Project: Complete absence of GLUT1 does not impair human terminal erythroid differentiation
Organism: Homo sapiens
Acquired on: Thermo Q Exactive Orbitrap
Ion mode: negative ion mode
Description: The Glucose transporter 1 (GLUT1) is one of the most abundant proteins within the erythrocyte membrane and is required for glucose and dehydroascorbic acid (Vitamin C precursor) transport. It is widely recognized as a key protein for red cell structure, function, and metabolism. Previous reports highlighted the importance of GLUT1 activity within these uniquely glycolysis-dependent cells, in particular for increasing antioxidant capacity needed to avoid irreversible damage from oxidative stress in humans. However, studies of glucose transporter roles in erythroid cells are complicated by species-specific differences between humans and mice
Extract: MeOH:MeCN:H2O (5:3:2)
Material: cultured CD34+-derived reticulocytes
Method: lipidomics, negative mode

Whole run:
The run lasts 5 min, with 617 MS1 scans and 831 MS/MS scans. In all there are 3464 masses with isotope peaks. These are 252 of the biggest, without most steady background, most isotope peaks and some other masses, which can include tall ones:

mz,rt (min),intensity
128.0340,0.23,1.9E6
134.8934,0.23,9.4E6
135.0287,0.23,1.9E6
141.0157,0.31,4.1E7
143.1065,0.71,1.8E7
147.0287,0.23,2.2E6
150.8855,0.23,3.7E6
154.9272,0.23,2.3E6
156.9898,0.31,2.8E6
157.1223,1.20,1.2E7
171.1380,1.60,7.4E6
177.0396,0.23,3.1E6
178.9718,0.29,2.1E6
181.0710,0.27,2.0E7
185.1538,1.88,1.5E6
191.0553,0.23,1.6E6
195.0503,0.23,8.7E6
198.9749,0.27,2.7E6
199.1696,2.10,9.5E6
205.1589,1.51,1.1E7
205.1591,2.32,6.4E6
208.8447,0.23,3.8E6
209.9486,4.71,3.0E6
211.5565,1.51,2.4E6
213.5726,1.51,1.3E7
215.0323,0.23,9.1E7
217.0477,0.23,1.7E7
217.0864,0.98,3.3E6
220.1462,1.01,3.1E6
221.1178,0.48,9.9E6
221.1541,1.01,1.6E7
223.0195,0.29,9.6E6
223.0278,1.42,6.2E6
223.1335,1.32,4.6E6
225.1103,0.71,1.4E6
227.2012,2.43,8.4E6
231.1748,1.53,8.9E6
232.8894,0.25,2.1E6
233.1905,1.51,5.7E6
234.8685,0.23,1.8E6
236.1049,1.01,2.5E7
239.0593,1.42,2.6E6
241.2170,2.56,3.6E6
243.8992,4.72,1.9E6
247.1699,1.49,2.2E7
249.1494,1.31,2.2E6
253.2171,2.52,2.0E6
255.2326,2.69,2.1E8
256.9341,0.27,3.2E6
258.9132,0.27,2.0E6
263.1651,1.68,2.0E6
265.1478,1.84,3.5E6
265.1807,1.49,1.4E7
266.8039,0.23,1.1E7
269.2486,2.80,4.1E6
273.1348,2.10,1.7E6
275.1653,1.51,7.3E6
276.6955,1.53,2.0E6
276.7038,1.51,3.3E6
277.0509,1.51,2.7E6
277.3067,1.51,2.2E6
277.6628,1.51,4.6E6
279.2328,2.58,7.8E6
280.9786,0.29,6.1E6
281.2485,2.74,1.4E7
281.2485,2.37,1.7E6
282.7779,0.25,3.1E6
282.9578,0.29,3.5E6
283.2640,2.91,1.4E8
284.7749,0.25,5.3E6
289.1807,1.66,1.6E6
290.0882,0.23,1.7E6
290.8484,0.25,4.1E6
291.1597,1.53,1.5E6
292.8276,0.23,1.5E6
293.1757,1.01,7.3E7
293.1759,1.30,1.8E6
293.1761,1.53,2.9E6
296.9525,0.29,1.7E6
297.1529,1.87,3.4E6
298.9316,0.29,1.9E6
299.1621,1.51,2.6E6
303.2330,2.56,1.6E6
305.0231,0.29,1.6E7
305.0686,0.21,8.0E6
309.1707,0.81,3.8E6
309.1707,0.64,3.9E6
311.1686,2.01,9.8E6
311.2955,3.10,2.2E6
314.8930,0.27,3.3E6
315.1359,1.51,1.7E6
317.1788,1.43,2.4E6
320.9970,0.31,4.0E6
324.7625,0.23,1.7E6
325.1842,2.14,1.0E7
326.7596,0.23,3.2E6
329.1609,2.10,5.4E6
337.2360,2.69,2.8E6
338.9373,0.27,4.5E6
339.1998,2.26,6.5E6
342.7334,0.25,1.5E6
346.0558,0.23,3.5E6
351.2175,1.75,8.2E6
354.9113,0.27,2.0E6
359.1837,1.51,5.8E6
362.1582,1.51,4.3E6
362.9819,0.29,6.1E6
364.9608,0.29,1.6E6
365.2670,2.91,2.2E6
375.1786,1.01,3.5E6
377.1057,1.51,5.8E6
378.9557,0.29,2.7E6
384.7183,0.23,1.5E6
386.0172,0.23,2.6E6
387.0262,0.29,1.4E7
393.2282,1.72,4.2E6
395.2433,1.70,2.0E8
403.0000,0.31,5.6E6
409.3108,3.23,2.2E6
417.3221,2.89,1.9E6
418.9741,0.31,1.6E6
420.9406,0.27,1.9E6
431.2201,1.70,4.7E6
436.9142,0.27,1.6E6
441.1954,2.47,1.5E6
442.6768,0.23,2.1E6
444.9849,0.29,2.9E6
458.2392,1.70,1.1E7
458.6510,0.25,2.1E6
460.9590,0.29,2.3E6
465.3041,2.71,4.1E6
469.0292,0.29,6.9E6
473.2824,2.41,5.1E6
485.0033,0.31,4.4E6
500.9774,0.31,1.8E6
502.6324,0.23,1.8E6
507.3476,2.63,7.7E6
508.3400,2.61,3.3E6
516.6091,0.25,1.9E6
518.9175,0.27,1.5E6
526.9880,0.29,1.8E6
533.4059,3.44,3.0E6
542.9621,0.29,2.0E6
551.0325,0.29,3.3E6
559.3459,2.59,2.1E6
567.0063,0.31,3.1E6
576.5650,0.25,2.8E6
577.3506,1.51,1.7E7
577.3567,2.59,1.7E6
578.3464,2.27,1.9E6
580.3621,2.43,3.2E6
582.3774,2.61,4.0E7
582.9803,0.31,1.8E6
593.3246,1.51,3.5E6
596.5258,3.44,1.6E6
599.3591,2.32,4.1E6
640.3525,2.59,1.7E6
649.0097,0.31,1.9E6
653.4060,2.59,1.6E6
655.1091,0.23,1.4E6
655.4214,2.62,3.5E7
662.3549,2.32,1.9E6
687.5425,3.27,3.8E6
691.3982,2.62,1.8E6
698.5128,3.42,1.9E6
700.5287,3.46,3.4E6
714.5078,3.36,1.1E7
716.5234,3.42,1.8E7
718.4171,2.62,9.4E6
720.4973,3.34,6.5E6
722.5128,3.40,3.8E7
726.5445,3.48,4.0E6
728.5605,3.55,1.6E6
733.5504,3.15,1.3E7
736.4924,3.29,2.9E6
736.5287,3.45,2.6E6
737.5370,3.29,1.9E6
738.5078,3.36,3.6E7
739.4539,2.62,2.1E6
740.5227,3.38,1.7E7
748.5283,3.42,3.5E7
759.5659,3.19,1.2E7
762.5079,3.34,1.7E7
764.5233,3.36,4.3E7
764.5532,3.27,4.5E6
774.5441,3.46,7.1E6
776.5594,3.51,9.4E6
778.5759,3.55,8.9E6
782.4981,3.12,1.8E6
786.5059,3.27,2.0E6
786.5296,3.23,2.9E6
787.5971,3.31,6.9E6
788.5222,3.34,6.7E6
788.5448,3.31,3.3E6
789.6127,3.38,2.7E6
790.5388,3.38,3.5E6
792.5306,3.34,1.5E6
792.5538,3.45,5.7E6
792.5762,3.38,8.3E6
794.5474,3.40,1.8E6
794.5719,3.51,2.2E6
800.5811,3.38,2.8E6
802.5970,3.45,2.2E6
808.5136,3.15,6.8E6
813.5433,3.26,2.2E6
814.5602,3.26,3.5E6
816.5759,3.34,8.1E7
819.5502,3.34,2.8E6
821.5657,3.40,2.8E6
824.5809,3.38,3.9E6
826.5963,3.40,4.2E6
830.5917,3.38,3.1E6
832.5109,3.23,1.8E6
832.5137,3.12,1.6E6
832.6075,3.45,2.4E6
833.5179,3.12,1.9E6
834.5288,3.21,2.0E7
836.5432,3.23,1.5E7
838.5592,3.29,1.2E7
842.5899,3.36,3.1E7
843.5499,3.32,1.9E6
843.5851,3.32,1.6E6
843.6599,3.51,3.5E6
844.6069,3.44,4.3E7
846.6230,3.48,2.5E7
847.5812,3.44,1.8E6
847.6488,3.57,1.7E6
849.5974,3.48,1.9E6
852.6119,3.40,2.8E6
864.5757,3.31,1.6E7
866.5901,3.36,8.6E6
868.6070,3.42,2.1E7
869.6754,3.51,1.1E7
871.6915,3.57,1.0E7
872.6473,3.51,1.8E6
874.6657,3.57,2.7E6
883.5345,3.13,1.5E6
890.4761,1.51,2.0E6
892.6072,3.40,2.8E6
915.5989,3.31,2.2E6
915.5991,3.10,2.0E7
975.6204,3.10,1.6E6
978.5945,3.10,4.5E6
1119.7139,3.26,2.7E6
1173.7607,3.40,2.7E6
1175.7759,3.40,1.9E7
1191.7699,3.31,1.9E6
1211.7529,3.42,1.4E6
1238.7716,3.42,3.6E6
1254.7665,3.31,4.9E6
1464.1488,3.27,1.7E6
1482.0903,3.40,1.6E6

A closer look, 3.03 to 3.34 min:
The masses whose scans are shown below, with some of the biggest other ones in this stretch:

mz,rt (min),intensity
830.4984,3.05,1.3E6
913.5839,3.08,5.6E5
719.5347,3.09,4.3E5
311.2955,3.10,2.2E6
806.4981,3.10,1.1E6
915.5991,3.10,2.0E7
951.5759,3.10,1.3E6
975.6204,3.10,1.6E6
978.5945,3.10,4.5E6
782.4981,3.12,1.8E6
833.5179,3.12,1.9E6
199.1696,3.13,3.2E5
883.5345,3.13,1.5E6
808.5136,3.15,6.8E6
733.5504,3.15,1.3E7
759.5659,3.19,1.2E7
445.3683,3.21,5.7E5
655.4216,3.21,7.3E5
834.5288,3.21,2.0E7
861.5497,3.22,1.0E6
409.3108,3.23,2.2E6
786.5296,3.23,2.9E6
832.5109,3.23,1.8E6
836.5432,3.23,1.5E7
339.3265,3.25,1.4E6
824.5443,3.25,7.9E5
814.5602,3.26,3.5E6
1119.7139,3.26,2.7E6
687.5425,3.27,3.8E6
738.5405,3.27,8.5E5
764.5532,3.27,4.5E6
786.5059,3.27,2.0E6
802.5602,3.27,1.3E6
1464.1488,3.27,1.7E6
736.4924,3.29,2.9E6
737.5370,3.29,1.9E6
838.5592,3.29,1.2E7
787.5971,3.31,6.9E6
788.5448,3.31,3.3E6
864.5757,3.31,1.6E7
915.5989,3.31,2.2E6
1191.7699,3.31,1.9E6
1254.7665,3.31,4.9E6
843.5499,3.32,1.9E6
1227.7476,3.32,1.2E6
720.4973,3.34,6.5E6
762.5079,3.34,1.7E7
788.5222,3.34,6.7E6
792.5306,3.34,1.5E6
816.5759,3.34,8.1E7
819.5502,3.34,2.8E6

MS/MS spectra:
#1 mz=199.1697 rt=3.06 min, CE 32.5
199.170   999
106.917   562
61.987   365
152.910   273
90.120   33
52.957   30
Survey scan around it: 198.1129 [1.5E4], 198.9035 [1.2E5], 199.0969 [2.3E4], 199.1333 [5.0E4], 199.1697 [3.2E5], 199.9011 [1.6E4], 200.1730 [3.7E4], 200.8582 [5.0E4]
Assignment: Best ion formula, uncertain: C12H23O2-. Much of the strong signal is not assigned to this ion.

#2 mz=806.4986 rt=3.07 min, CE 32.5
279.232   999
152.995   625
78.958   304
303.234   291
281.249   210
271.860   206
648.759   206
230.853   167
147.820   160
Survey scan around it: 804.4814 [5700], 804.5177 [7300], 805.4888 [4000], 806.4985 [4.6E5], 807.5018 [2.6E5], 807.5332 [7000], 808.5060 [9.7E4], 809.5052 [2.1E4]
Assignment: Probably PS 38:6, C44H74NO10P, as [M-H]-. A better scan would help confirm this.

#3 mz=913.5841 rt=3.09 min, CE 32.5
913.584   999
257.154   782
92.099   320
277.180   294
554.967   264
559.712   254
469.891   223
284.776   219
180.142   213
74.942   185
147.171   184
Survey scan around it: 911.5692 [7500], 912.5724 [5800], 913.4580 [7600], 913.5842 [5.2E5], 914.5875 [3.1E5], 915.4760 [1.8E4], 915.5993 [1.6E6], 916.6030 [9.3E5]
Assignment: Best ion formula, uncertain: C49H86O13P-. A better scan would help confirm this.

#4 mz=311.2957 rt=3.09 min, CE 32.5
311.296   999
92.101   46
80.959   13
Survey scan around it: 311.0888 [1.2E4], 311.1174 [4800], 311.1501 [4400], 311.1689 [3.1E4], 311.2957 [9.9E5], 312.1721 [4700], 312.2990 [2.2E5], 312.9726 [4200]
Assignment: Composition C20H39O2-; not identified further. A better scan would help confirm this.

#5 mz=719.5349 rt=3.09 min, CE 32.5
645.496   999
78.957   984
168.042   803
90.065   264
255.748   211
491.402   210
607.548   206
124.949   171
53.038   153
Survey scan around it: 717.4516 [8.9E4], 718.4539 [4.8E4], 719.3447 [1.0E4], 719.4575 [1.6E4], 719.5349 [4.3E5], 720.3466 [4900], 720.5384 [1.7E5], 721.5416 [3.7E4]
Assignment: Best ion formula, uncertain: C38H76N2O8P-. A better scan would help confirm this.

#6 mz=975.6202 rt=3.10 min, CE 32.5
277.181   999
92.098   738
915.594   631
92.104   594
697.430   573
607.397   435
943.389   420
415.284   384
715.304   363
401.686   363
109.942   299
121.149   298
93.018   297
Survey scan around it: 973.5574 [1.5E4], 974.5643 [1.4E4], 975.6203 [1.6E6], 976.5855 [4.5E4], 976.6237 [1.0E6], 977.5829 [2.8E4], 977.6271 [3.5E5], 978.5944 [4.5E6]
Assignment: Best ion formula, uncertain: C58H87O12-. This ion alone may not settle the call.

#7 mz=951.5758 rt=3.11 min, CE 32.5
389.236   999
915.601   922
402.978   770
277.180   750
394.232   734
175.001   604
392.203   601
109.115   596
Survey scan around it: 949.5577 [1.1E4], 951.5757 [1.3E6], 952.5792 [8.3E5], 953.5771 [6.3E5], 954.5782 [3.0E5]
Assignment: Elutes with scan 6, and together they fit one molecule, C56H84O10, as [M+CH3COO]- there and [M+Cl]- here. The ion is then C56H84ClO10-.

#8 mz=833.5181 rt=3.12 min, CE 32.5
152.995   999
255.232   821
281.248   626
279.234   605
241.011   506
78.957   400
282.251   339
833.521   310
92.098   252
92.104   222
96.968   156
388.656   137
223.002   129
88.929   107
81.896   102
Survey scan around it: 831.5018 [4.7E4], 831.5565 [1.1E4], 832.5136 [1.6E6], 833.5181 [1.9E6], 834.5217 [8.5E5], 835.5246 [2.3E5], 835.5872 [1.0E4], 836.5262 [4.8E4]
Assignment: Probably PI 34:2, C43H79O13P, as [M-H]-. A better scan would help confirm this.

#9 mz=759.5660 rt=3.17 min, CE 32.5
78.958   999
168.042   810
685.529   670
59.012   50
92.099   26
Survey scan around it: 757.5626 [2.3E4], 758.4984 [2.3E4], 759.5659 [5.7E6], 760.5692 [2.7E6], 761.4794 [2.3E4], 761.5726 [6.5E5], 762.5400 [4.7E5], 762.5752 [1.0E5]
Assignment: Composition C41H80N2O8P-; not identified further. Class: Sphingolipids.

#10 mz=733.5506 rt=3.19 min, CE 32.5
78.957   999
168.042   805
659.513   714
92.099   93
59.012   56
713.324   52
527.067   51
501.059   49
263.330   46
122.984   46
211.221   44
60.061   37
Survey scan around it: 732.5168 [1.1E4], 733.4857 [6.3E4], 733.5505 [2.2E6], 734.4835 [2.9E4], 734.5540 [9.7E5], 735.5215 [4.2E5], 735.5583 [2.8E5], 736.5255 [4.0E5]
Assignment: Composition C39H78N2O8P-; not identified further.

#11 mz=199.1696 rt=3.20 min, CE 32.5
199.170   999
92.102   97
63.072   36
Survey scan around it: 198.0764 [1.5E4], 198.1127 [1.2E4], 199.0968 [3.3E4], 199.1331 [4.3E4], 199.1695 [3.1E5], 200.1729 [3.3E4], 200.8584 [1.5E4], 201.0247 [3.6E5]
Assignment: Best ion formula, uncertain: C12H23O2-. A better scan would help confirm this.

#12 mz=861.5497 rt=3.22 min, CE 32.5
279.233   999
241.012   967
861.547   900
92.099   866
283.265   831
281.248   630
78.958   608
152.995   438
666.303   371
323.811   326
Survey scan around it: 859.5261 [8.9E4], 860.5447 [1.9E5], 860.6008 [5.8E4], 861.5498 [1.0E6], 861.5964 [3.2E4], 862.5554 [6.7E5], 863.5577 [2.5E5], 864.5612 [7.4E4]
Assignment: A weak lead: PS 42:7, C48H80NO10P, [M-H]-. The selected precursor is its M+1 isotope peak.

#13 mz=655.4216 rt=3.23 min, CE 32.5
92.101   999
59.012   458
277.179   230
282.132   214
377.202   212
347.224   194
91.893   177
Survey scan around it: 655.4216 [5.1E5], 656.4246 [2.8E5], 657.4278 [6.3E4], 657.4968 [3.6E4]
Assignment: Composition C39H59O8-; not identified further. A better scan would help confirm this. Much of the strong signal is not assigned to this ion.

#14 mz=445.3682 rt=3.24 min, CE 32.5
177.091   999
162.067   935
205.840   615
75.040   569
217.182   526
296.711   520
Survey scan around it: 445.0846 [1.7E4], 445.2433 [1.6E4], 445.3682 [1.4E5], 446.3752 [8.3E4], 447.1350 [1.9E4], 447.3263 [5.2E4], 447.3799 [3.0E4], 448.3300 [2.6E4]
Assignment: Best ion formula, uncertain: C29H49O3-.

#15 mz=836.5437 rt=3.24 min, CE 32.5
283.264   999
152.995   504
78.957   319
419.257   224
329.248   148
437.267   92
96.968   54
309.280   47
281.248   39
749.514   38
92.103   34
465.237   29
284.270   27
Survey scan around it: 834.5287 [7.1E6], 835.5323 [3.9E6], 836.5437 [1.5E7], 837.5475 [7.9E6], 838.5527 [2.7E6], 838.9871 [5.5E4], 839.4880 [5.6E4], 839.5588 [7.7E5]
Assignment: Best ion formula, uncertain: C44H80NNaO10P-. This ion alone may not settle the call.

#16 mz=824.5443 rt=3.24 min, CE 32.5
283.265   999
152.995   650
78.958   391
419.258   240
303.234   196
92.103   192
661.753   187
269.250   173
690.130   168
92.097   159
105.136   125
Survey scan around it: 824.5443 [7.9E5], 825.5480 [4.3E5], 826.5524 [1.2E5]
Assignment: Best ion formula, uncertain: C43H80NNaO10P-. This ion alone may not settle the call.

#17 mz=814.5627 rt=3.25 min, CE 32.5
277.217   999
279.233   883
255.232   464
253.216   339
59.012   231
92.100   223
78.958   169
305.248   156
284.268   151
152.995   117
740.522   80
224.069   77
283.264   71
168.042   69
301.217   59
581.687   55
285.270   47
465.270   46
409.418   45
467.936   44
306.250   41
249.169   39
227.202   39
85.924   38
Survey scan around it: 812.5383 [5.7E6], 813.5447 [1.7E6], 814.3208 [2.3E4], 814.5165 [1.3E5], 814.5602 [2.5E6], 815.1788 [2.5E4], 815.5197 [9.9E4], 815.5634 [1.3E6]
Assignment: Fragments are those of a phosphatidylcholine. Mass fits PC 34:3, C42H78NO8P, as [M+CH3COO]-.

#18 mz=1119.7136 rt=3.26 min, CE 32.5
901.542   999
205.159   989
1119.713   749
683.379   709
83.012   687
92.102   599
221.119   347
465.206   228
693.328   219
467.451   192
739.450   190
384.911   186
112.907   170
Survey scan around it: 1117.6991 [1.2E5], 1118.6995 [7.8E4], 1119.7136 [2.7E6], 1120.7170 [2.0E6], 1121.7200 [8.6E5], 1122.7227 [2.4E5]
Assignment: [M-H]- of C69H100O12; a weak lead is CC(C)(C)c1cc(CCC(=O)OC(OC(=O)CCc2cc(C(C)(C)C)c(O)c(C(C)(C)C)c2)(OC(=O)CCc2cc(C(C)(C)C)c(O)c(C(C)(C)C)c2)OC(=O)CCc2cc(C(C)(C)C)c(O)c(C(C)(C)C)c2)cc(C(C)(C)C)c1O or something close to it.
Candidates for C69H100O12 [M-H]-, with the chance of each: CC(C)(C)c1cc(CCC(=O)OC(OC(=O)CCc2cc(C(C)(C)C)c(O)c(C(C)(C)C)c2)(OC(=O)CCc2cc(C(C)(C)C)c(O)c(C(C)(C)C)c2)OC(=O)CCc2cc(C(C)(C)C)c(O)c(C(C)(C)C)c2)cc(C(C)(C)C)c1O: 0.16; CC(C)(C)c1cc(CCC(=O)OCC(COC(=O)CCc2cc(C(C)(C)C)c(O)c(C(C)(C)C)c2)(COC(=O)CCc2cc(C(C)(C)C)c(O)c(C(C)(C)C)c2)COC(=O)CCc2cc(C(C)(C)C)c(O)c(C(C)(C)C)c2)ccc1O: 0.10; not listed: 0.74

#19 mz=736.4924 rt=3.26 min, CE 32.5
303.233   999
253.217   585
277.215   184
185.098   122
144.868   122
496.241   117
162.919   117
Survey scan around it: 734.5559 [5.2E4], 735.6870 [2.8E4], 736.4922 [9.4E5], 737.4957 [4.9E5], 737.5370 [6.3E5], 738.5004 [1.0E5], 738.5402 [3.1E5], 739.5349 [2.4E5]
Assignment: C41H71NO8P-; most likely C41H72NO8P as [M-H]-. No structure assigned. A better scan would help confirm this.

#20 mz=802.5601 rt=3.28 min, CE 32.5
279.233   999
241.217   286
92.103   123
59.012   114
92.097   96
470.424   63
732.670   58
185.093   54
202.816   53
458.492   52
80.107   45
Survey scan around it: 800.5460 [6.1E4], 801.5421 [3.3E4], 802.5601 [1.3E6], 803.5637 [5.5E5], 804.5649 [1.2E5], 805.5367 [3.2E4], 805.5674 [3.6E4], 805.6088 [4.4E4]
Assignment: A weak lead: PC 34:2, C42H80NO8P, [M+HCOO]-. A better scan would help confirm this.

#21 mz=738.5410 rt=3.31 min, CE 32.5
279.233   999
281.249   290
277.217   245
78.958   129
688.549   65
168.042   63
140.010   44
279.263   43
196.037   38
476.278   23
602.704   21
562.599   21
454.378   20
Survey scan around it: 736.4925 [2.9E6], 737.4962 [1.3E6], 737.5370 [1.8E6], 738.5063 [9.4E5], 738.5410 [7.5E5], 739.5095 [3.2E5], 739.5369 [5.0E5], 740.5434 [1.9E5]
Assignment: Best ion formula, uncertain: C42H77NO7P-. The spectrum may be mixed.

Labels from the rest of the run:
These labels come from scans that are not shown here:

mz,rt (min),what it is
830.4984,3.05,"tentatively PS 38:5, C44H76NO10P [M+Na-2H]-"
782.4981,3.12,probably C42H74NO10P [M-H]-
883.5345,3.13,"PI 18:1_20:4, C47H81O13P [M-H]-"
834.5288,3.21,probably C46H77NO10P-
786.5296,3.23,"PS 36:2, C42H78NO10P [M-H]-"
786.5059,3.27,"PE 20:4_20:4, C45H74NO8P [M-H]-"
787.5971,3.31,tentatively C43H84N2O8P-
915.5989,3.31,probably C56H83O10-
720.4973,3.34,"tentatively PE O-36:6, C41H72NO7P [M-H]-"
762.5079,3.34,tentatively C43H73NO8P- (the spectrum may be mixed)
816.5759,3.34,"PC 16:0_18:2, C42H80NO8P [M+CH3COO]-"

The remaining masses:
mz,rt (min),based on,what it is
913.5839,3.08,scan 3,tentatively C49H86O13P-
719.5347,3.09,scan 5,tentatively C38H76N2O8P-
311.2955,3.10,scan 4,probably C20H39O2-
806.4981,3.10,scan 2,"likely PS 38:6, C44H74NO10P [M-H]-"
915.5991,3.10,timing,probably [M-H]- of the molecule that gives 975.6204 (tentatively C56H84O10)
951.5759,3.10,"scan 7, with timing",probably [M+Cl]- of the molecule that gives 975.6204 (tentatively C56H84O10)
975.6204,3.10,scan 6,"tentatively C58H87O12-, which with 915.5991, 951.5759 and 978.5945 fits [M+CH3COO]- of C56H84O10"
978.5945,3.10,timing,probably [M+NO3]- of the molecule that gives 975.6204 (tentatively C56H84O10)
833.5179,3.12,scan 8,"likely PI 34:2, C43H79O13P [M-H]-"
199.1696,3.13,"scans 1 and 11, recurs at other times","tentatively C12H23O2- (the spectrum may be mixed) (perhaps background, or a peak's tail)"
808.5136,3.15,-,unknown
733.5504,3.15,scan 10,C39H78N2O8P-
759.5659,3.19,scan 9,C41H80N2O8P-
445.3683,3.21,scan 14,tentatively C29H49O3-
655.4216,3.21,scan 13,probably C39H59O8- (the spectrum may be mixed)
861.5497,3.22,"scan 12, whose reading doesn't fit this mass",unknown
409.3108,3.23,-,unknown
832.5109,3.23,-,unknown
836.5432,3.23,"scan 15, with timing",probably [M-H+CH3COONa]- of the molecule that gives 814.5602 (PC 34:3)
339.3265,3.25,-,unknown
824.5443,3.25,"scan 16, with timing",probably [M-H+HCOONa]- of the molecule that gives 802.5602 (tentatively PC 34:2)
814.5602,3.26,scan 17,"PC 34:3, C42H78NO8P [M+CH3COO]-"
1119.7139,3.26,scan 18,"tentatively CC(C)(C)c1cc(CCC(=O)OC(OC(=O)CCc2cc(C(C)(C)C)c(O)c(C(C)(C)C)c2)(OC(=O)CCc2cc(C(C)(C)C)c(O)c(C(C)(C)C)c2)OC(=O)CCc2cc(C(C)(C)C)c(O)c(C(C)(C)C)c2)cc(C(C)(C)C)c1O or an isomer, C69H100O12 [M-H]-"
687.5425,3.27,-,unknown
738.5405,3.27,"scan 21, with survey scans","probably an isotope peak of 737.5370, and not the ion that its scan alone suggests"
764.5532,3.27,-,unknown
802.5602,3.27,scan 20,"tentatively PC 34:2, C42H80NO8P [M+HCOO]-"
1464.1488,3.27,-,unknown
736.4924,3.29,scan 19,probably C41H72NO8P [M-H]-
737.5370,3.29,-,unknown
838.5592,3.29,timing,probably [M-H+CH3COONa]- of the molecule that gives 802.5602 (tentatively PC 34:2)
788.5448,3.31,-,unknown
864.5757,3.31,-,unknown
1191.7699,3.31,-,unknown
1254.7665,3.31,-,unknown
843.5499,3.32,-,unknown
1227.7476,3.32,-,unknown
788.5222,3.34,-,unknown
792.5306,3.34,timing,probably [M+Cl]- of the molecule that gives 816.5759 (PC 16:0_18:2)
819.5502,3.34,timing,probably [M+NO3]- of the molecule that gives 816.5759 (PC 16:0_18:2)

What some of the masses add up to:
- At 3.10 min, 4 masses probably come from one molecule, C56H84O10: 975.6204 [M+CH3COO]-, 915.5991 [M-H]-, 951.5759 [M+Cl]- and 978.5945 [M+NO3]-.
- At 3.26 min, 2 masses probably come from one molecule, PC 34:3 (C42H78NO8P): 814.5602 [M+CH3COO]- and 836.5432 [M-H+CH3COONa]-.
- At 3.27 min, 3 masses probably come from one molecule, tentatively PC 34:2 (C42H80NO8P): 802.5602 [M+HCOO]-, 824.5443 [M-H+HCOONa]- and 838.5592 [M-H+CH3COONa]-.
- At 3.34 min, 3 masses probably come from one molecule, PC 16:0_18:2 (C42H80NO8P): 816.5759 [M+CH3COO]-, 792.5306 [M+Cl]- and 819.5502 [M+NO3]-.